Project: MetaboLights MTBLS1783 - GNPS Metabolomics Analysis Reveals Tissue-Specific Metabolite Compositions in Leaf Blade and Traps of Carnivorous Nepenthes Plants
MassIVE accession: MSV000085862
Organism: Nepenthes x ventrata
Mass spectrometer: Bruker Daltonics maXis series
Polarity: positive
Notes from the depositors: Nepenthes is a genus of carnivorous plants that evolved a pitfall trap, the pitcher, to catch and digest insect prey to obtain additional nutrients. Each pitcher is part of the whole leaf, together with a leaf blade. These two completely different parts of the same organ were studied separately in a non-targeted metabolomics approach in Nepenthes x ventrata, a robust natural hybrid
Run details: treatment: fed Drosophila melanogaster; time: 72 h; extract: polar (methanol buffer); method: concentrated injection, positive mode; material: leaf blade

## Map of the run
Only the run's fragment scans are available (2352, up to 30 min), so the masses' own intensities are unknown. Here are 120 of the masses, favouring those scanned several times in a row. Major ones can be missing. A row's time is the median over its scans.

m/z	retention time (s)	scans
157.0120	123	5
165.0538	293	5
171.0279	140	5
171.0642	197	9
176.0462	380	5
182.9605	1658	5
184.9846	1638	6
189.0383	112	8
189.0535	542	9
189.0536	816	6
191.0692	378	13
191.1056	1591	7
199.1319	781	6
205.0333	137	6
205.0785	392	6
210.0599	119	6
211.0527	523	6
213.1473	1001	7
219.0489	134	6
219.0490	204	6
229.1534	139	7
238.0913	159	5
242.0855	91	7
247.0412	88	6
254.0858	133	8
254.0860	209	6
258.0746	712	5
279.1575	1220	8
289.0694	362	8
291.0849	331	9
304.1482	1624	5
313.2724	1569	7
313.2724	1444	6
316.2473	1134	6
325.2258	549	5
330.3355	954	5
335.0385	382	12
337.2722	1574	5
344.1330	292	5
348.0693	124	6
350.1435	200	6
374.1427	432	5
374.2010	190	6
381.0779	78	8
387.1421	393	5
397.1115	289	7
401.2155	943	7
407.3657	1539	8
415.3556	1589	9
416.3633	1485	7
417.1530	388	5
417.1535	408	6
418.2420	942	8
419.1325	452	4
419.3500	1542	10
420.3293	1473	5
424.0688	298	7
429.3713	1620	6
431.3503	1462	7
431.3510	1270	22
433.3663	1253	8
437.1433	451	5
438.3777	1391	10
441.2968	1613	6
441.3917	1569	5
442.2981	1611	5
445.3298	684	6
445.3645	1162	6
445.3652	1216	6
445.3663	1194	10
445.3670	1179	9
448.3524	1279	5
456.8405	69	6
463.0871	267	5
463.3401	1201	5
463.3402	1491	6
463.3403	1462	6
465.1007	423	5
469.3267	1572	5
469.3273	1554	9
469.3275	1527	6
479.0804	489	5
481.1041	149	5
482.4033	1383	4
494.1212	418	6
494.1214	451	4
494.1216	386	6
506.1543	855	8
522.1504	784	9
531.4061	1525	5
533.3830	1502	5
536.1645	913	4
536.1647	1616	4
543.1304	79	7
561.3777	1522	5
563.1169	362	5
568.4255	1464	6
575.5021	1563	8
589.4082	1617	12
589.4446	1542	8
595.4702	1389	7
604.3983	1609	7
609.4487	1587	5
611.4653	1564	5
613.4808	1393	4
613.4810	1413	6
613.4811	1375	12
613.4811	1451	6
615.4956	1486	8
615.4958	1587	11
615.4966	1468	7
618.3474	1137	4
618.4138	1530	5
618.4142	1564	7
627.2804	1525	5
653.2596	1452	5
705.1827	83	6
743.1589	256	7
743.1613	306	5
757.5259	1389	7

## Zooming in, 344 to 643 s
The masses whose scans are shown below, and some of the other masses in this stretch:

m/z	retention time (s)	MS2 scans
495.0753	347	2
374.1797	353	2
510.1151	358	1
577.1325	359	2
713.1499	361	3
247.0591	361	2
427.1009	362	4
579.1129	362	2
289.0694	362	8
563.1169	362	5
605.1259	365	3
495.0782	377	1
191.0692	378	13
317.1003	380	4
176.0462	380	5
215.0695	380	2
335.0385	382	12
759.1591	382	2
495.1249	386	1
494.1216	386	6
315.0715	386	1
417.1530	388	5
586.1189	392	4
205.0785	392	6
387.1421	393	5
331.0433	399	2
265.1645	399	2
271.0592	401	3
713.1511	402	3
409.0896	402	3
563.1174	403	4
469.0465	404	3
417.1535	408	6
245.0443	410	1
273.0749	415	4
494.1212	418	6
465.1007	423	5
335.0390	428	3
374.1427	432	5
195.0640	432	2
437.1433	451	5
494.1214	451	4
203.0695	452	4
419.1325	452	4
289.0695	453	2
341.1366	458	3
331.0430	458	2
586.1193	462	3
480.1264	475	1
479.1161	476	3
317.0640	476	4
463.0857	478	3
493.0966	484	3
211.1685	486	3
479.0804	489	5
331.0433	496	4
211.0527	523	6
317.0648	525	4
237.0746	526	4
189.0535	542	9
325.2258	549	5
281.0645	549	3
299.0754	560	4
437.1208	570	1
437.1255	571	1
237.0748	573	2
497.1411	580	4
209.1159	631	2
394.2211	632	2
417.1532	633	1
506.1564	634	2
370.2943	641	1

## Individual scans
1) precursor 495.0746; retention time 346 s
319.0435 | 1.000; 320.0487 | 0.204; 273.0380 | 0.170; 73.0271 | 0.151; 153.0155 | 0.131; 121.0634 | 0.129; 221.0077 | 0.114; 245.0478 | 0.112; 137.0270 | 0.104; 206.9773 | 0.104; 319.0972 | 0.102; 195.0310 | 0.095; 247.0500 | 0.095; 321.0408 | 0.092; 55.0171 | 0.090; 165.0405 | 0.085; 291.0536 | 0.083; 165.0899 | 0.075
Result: Fragments: 319.0435 C15H11O8+, 273.0380 C14H9O6+, 206.9773 C5H3O9+, 165.0899 C10H13O2+, 55.0171 C3H3O+. The ion is C21H19O14+. (p = 1.00)

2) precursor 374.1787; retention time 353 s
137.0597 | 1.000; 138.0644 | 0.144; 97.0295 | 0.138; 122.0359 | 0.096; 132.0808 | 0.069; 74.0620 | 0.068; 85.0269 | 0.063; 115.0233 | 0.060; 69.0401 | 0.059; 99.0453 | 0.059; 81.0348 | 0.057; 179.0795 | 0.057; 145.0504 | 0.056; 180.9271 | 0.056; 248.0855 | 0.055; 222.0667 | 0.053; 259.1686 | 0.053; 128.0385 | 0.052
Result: Best ion formula, uncertain: C17H28NO8+. This scan alone may not settle the call. (p = 0.79).
Ranked candidates for C17H24O8 [M+NH4]+: Zingerone I(2)-glucopyranoside, COc1cc(CCC(C)=O)ccc1OC1OC(CO)C(O)C(O)C1O (0.10) | COc1cc(CCC(=O)CC2OC(CO)C(O)C(O)C2O)ccc1O (0.03) | none of these (0.87)

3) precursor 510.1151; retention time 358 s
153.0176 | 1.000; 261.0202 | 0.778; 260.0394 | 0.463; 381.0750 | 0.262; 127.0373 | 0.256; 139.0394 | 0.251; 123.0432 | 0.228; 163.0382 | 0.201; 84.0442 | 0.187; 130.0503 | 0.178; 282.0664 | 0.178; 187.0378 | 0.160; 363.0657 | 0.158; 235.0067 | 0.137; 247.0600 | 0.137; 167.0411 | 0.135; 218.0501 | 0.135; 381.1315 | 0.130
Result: Losses from the precursor: C5H7NO3 to 381.0750. Fragments with one fitting formula: 130.0503 C5H8NO3+, 84.0442 C4H6NO+. Often a marker: 84.0442 (glutamate or glutamine fragment); isomers are possible. No formula scored well. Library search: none.

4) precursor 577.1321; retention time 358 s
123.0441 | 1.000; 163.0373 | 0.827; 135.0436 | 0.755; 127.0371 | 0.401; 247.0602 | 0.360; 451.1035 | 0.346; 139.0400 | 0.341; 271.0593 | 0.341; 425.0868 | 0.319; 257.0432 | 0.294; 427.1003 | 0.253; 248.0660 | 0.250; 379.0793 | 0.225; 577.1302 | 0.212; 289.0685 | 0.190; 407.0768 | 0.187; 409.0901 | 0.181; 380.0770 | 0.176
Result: Best ion formula, uncertain: C30H25O12+. (p = 0.88) Class: Flavonoids.

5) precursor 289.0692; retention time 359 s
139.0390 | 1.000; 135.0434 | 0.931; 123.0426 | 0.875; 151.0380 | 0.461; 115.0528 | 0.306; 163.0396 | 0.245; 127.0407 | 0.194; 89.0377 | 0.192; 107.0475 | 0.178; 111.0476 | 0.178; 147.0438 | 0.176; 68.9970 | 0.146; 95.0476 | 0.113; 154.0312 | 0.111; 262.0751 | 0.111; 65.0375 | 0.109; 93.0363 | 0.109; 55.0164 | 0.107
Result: C15H13O6+; most likely C15H12O6 as [M+H]+. No structure assigned. This scan alone may not settle the call. (p = 0.77).
Ranked candidates: O=C1c2ccc(O)cc2OCC1c1cc(O)c(O)c(O)c1 as [M+H]+ (0.05) | Oc1ccc2c(c1)OC1c3c(O)cc(O)cc3OC2C1O as [M+H]+ (0.04) | Epigallocatechin, Oc1cc(O)c2c(c1)OC(c1cc(O)c(O)c(O)c1)C(O)C2 as [M+H-H2O]+ (0.03) | none of these (0.88)

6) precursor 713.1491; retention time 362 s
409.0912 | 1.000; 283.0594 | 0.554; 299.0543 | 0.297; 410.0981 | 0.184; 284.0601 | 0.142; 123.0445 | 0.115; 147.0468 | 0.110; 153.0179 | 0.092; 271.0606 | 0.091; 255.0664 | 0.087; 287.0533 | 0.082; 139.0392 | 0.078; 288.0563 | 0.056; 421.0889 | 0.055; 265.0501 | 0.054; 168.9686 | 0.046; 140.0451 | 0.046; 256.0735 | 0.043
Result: Assigned product ions: 409.0912 C22H17O8+, 299.0543 C16H11O6+, 283.0594 C16H11O5+, 123.0445 C7H7O2+. C37H29O15+; most likely C37H28O15 as [M+H]+. No structure assigned. (p = 0.88)

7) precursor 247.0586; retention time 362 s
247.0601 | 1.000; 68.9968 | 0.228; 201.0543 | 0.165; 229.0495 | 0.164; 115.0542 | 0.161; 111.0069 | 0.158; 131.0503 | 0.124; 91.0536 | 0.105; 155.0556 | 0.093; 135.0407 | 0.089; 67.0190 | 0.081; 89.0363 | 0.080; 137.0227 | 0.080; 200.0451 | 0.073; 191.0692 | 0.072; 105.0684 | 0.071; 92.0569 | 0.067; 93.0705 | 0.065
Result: Losses from the precursor: H2O to 229.0495, CH2O2 to 201.0543. Peaks explained: 229.0495 C13H9O4+, 201.0543 C12H9O3+, 68.9968 C3HO2+. The ion is C13H11O5+.

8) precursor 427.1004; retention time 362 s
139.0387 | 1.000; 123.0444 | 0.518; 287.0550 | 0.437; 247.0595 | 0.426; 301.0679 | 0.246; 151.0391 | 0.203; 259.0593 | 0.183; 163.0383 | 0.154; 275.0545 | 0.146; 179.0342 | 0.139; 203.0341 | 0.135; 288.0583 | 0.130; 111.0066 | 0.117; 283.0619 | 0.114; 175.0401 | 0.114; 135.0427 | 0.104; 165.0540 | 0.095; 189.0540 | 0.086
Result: C22H19O9+; most likely C22H18O9 as [M+H]+. No structure assigned. This scan alone may not settle the call. (p = 0.79)

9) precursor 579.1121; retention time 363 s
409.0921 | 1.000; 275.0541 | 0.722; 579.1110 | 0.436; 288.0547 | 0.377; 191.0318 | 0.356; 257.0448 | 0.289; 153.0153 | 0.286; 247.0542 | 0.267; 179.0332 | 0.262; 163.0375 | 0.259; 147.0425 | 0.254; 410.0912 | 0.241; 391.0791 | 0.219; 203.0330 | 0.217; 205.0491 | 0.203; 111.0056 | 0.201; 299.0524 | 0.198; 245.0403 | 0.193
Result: No formula scored well. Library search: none.

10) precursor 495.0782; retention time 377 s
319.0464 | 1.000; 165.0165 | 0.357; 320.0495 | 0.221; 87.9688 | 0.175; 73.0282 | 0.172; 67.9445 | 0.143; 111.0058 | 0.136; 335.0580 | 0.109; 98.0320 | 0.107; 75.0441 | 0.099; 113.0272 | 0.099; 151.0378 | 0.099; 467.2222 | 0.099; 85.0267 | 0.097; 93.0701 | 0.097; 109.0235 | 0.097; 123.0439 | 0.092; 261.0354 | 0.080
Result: Losses from the precursor: C6H8O6 to 319.0464. Fragments with one fitting formula: 123.0439 C7H7O2+, 93.0701 C7H9+, 75.0441 C3H7O2+, 73.0282 C3H5O2+. No formula scored well. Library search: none.

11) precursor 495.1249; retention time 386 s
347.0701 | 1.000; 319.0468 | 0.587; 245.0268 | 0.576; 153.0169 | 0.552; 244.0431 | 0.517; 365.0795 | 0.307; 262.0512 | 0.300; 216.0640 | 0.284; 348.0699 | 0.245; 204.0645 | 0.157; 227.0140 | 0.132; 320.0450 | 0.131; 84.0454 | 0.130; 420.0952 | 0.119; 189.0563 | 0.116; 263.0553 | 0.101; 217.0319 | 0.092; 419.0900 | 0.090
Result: Losses from the precursor: C2H5NO2 to 420.0952. Best ion formula, uncertain: C21H24N3O9S+. (p = 0.73) Class: Carboxylic acids and derivatives. The selected precursor is its M+1 isotope peak.

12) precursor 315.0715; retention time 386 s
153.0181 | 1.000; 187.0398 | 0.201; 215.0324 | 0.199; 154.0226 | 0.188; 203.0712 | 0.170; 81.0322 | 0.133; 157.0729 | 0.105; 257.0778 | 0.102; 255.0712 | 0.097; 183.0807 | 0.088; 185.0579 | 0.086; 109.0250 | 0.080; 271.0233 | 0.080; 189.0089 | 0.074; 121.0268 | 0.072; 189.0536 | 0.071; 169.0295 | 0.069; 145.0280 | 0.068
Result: No formula scored well. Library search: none.

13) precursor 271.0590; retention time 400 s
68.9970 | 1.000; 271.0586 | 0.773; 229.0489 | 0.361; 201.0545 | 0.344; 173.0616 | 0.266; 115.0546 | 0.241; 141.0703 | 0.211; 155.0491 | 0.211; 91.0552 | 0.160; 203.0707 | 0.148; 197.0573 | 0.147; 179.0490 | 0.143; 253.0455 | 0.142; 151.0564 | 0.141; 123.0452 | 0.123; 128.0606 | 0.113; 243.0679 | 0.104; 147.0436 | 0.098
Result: Assigned product ions: 229.0489 C13H9O4+, 201.0545 C12H9O3+, 155.0491 C11H7O+, 141.0703 C11H9+, 115.0546 C9H7+, 68.9970 C3HO2+. The ion is C15H11O5+. (p = 1.00)

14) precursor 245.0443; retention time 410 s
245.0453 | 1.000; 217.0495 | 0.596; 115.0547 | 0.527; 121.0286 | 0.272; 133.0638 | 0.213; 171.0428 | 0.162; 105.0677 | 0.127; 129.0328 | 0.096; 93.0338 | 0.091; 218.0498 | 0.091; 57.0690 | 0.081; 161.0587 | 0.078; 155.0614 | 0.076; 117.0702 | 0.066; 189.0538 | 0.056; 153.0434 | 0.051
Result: Peaks explained: 217.0495 C12H9O4+, 171.0428 C11H7O2+, 121.0286 C7H5O2+, 115.0547 C9H7+. The ion is C13H9O5+. Possibly formed in the source. (p = 1.00)

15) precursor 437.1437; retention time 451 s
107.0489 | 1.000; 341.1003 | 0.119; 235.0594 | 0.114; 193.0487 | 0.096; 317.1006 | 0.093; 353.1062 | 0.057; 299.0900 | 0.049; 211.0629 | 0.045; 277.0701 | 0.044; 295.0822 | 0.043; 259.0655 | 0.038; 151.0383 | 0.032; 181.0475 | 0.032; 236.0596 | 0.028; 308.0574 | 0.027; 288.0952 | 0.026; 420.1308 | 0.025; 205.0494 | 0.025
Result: Peaks explained: 341.1003 C19H17O6+, 107.0489 C7H7O+. Level 3: C21H24O10 | [M+H]+ | Nothofagin or isomer | c1(O)cc(O)c(C(=O)CCc2ccc(O)cc2)c(O)c1C1OC(CO)C(O)C(O)C1O

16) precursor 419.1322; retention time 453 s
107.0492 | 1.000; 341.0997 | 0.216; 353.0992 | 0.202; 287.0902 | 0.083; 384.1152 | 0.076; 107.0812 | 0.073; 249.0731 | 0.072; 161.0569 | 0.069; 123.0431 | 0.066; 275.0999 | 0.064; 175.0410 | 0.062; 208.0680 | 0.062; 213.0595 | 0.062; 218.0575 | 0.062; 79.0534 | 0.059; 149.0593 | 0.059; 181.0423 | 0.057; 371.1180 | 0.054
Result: Appears at about the same time as scan 15, and the two masses fit one molecule, C21H24O10, as [M+H]+ there and [M+H-H2O]+ here. The ion is then C21H23O9+.

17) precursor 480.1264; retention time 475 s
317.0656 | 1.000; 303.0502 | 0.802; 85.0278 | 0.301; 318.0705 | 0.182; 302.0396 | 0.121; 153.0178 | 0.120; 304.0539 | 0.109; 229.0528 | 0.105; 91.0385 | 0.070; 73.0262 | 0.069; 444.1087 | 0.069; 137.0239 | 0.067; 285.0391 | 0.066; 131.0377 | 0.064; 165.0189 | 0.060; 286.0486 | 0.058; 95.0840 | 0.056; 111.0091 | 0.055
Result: Fragments with one fitting formula: 91.0385 C3H7O3+, 85.0278 C4H5O2+. No formula scored well. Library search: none.

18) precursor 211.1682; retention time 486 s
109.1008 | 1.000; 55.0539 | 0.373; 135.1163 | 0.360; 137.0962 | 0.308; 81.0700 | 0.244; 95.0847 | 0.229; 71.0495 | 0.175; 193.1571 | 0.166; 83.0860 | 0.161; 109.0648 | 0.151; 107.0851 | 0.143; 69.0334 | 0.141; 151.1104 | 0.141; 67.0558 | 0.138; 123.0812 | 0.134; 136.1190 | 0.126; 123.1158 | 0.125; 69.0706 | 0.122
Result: Fragment formulas: 109.1008 C8H13+, 55.0539 C4H7+. The ion is C13H23O2+. (p = 0.99)

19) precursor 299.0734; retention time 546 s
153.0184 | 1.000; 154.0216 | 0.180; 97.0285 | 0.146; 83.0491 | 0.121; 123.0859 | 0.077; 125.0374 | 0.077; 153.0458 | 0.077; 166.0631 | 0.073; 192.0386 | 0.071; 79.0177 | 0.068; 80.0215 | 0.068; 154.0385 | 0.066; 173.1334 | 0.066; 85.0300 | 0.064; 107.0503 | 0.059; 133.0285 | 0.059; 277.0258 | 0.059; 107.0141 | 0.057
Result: Best ion formula, uncertain: C13H15O8+. This scan alone may not settle the call. (p = 0.74)

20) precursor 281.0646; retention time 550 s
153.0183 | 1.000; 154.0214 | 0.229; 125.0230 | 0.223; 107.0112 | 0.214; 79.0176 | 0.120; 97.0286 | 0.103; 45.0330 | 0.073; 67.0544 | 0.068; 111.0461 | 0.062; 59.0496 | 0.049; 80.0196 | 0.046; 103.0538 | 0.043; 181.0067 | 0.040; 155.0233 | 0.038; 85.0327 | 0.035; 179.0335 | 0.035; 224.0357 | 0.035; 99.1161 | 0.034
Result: Peaks explained: 153.0183 C7H5O4+, 125.0230 C6H5O3+, 79.0176 C5H3O+. C13H13O7+; most likely C13H12O7 as [M+H]+. No structure assigned. (p = 0.72)

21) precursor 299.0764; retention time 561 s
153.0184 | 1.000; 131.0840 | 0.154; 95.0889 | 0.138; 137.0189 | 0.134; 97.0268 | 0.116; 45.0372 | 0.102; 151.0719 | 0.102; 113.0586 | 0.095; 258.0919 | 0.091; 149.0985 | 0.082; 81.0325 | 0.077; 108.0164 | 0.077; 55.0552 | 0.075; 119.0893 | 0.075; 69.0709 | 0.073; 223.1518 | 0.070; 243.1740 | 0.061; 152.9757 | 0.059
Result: Losses from the precursor: C6H10O4 to 153.0184. No formula scored well. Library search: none.

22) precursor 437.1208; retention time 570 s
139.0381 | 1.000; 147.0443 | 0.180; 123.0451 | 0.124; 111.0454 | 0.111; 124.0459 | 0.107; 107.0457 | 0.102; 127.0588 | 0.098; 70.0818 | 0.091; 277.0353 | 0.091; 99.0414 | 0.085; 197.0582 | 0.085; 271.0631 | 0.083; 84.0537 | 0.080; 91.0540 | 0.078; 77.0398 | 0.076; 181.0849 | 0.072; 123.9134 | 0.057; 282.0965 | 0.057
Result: Fragment formulas: 147.0443 C9H7O2+, 139.0381 C7H7O3+. Best ion formula, uncertain: C24H21O8+. (p = 0.61).
Ranked candidates for C24H20O8 [M+H]+: Epigallocatechin 3-O-cinnamate, O=C(C=Cc1ccccc1)OC1Cc2c(O)cc(O)cc2OC1c1cc(O)c(O)c(O)c1 (0.13) | COC(=O)c1ccc(COc2ccc3c(c2)OC(=Cc2cccc(OC)c2OC)C3=O)o1 (0.03) | none of these (0.84)

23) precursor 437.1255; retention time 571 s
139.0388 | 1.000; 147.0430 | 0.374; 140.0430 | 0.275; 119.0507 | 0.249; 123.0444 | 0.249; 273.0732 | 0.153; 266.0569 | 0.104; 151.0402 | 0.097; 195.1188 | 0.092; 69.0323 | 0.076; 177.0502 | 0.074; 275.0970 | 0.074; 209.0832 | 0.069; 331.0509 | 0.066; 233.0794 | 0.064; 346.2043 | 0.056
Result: Fragments with one fitting formula: 139.0388 C7H7O3+, 123.0444 C7H7O2+. No formula scored well. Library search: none.

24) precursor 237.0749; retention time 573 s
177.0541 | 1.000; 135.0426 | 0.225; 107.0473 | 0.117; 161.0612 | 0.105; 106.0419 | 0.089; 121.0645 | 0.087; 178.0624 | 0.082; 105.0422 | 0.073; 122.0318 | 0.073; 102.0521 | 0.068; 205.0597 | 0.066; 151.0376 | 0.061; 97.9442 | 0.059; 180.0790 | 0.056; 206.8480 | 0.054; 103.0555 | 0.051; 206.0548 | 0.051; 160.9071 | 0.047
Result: Losses from the precursor: C2H4O2 to 177.0541. C12H13O5+; most likely C12H12O5 as [M+H]+. No structure assigned. This scan alone may not settle the call. (p = 0.91)

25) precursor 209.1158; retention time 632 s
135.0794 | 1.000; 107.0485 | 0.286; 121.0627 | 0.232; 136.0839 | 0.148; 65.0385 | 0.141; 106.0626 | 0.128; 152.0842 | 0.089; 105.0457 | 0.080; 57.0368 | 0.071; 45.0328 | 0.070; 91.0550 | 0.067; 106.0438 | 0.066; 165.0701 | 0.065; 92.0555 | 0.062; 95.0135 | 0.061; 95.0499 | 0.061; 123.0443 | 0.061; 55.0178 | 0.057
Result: Fragments: 135.0794 C9H11O+, 107.0485 C7H7O+, 95.0135 C5H3O2+, 91.0550 C7H7+, 65.0385 C5H5+, 45.0328 C2H5O+. Best ion formula, uncertain: C12H17O3+. (p = 0.66)

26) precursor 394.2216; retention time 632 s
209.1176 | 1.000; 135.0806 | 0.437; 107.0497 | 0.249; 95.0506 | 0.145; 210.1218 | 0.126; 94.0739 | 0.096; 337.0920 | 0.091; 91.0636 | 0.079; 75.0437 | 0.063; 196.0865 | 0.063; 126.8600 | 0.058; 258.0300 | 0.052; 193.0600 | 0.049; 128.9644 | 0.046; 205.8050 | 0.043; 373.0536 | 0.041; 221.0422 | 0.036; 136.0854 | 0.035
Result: [M+NH4]+ of C21H28O6, probably Bisphenol A bis(2,3-dihydroxypropyl) ether, CC(C)(c1ccc(OCC(O)CO)cc1)c1ccc(OCC(O)CO)cc1. This scan alone may not settle the call. (p = 0.78).
Ranked candidates for C21H28O6 [M+NH4]+: Bisphenol A bis(2,3-dihydroxypropyl) ether, CC(C)(c1ccc(OCC(O)CO)cc1)c1ccc(OCC(O)CO)cc1 (0.78) | none of these (0.22)

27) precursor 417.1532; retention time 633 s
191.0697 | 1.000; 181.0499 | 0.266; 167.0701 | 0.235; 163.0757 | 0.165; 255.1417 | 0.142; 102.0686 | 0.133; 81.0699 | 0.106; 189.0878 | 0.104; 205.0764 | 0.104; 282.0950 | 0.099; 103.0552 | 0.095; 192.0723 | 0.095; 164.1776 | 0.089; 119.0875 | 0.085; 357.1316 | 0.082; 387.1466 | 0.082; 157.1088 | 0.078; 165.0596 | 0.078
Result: Assigned product ions: 357.1316 C20H21O6+, 191.0697 C11H11O3+, 181.0499 C9H9O4+, 167.0701 C9H11O3+, 163.0757 C10H11O2+, 81.0699 C6H9+. Best ion formula, uncertain: C22H25O8+. (p = 0.83)

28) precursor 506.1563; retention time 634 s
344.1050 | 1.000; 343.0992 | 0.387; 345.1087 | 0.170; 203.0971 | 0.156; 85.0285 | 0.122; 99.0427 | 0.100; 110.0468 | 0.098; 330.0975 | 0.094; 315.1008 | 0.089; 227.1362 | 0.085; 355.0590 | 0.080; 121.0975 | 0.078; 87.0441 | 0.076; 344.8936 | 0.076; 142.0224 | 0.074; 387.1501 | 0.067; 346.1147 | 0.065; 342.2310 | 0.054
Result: Losses from the precursor: C6H10O5 to 344.1050. Fragments with one fitting formula: 121.0975 C4H13N2O2+, 87.0441 C4H7O2+, 85.0285 C4H5O2+. Ranked ion formulas (unconfirmed): C23H28N3O8S+ 0.15. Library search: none.

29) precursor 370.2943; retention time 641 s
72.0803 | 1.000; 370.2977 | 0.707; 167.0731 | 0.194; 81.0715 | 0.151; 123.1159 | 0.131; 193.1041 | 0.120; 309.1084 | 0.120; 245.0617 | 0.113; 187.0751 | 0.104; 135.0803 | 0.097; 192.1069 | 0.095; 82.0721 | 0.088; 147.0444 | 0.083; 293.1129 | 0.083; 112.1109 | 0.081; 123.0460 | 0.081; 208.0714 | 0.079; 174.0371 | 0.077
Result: Fragments with one fitting formula: 135.0803 C9H11O+, 72.0803 C4H10N+. Ranked ion formulas (unconfirmed): C21H40NO4+ 0.41. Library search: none.

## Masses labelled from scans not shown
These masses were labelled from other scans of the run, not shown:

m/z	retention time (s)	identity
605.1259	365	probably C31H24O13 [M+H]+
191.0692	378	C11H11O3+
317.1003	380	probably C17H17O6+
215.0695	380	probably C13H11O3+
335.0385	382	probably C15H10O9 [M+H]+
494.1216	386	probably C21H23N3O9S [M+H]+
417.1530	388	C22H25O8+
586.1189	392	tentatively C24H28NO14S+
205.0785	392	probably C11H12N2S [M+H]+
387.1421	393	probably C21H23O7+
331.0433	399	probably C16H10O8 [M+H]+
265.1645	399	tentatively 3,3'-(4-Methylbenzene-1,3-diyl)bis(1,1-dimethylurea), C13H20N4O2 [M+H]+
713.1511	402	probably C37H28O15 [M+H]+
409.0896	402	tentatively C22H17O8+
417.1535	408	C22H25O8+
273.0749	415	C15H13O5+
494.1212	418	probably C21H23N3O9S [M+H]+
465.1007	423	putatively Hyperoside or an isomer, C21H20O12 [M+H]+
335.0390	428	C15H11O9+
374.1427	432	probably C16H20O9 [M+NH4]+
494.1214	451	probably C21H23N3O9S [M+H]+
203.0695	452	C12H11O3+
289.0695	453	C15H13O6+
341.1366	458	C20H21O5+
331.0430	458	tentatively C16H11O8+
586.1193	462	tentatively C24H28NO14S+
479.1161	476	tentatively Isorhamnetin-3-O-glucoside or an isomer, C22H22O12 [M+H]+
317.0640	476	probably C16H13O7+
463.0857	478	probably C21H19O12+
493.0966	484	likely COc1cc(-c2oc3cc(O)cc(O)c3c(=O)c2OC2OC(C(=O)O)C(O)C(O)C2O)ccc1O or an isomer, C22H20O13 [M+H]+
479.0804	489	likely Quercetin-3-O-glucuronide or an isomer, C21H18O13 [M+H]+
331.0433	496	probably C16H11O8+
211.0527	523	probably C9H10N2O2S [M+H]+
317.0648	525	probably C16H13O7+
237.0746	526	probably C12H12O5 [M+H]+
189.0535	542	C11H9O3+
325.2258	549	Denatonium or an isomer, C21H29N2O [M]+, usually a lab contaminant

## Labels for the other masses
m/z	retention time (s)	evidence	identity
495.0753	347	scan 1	C21H19O14+
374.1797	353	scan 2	tentatively C17H28NO8+
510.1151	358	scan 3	not assigned
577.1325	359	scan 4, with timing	probably [2M+H]+ of the molecule that gives 289.0694 (C15H12O6)
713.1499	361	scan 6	probably C37H28O15 [M+H]+
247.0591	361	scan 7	probably C13H11O5+
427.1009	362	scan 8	probably C22H18O9 [M+H]+
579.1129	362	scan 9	not assigned
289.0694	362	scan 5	probably C15H12O6 [M+H]+
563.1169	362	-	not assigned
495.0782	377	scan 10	not assigned
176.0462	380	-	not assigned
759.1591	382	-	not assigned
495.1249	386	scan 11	perhaps an isotope peak of C21H24N3O9S+
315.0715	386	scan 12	not assigned
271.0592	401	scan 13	C15H11O5+
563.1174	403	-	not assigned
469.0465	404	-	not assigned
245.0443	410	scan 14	C13H9O5+
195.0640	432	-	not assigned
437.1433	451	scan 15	tentatively Nothofagin or an isomer, C21H24O10 [M+H]+
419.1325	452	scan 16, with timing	probably [M+H-H2O]+ of the molecule that gives 437.1433 (tentatively Nothofagin or an isomer)
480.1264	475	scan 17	not assigned
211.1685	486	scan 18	C13H23O2+
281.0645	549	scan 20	probably C13H12O7 [M+H]+
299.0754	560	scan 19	tentatively C13H15O8+
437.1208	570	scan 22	tentatively C24H21O8+
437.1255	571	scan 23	not assigned
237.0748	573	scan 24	probably C12H12O5 [M+H]+
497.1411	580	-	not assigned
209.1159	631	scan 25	tentatively C12H17O3+
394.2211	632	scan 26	likely Bisphenol A bis(2,3-dihydroxypropyl) ether, C21H28O6 [M+NH4]+, usually a lab contaminant
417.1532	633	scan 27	tentatively C22H25O8+
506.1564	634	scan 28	not assigned
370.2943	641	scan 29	not assigned

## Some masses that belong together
- At 362 s, 2 masses probably come from one molecule, C15H12O6: 289.0694 [M+H]+ and 577.1325 [2M+H]+.
- At 451 s, 2 masses probably come from one molecule, tentatively Nothofagin or an isomer (C21H24O10): 437.1433 [M+H]+ and 419.1325 [M+H-H2O]+.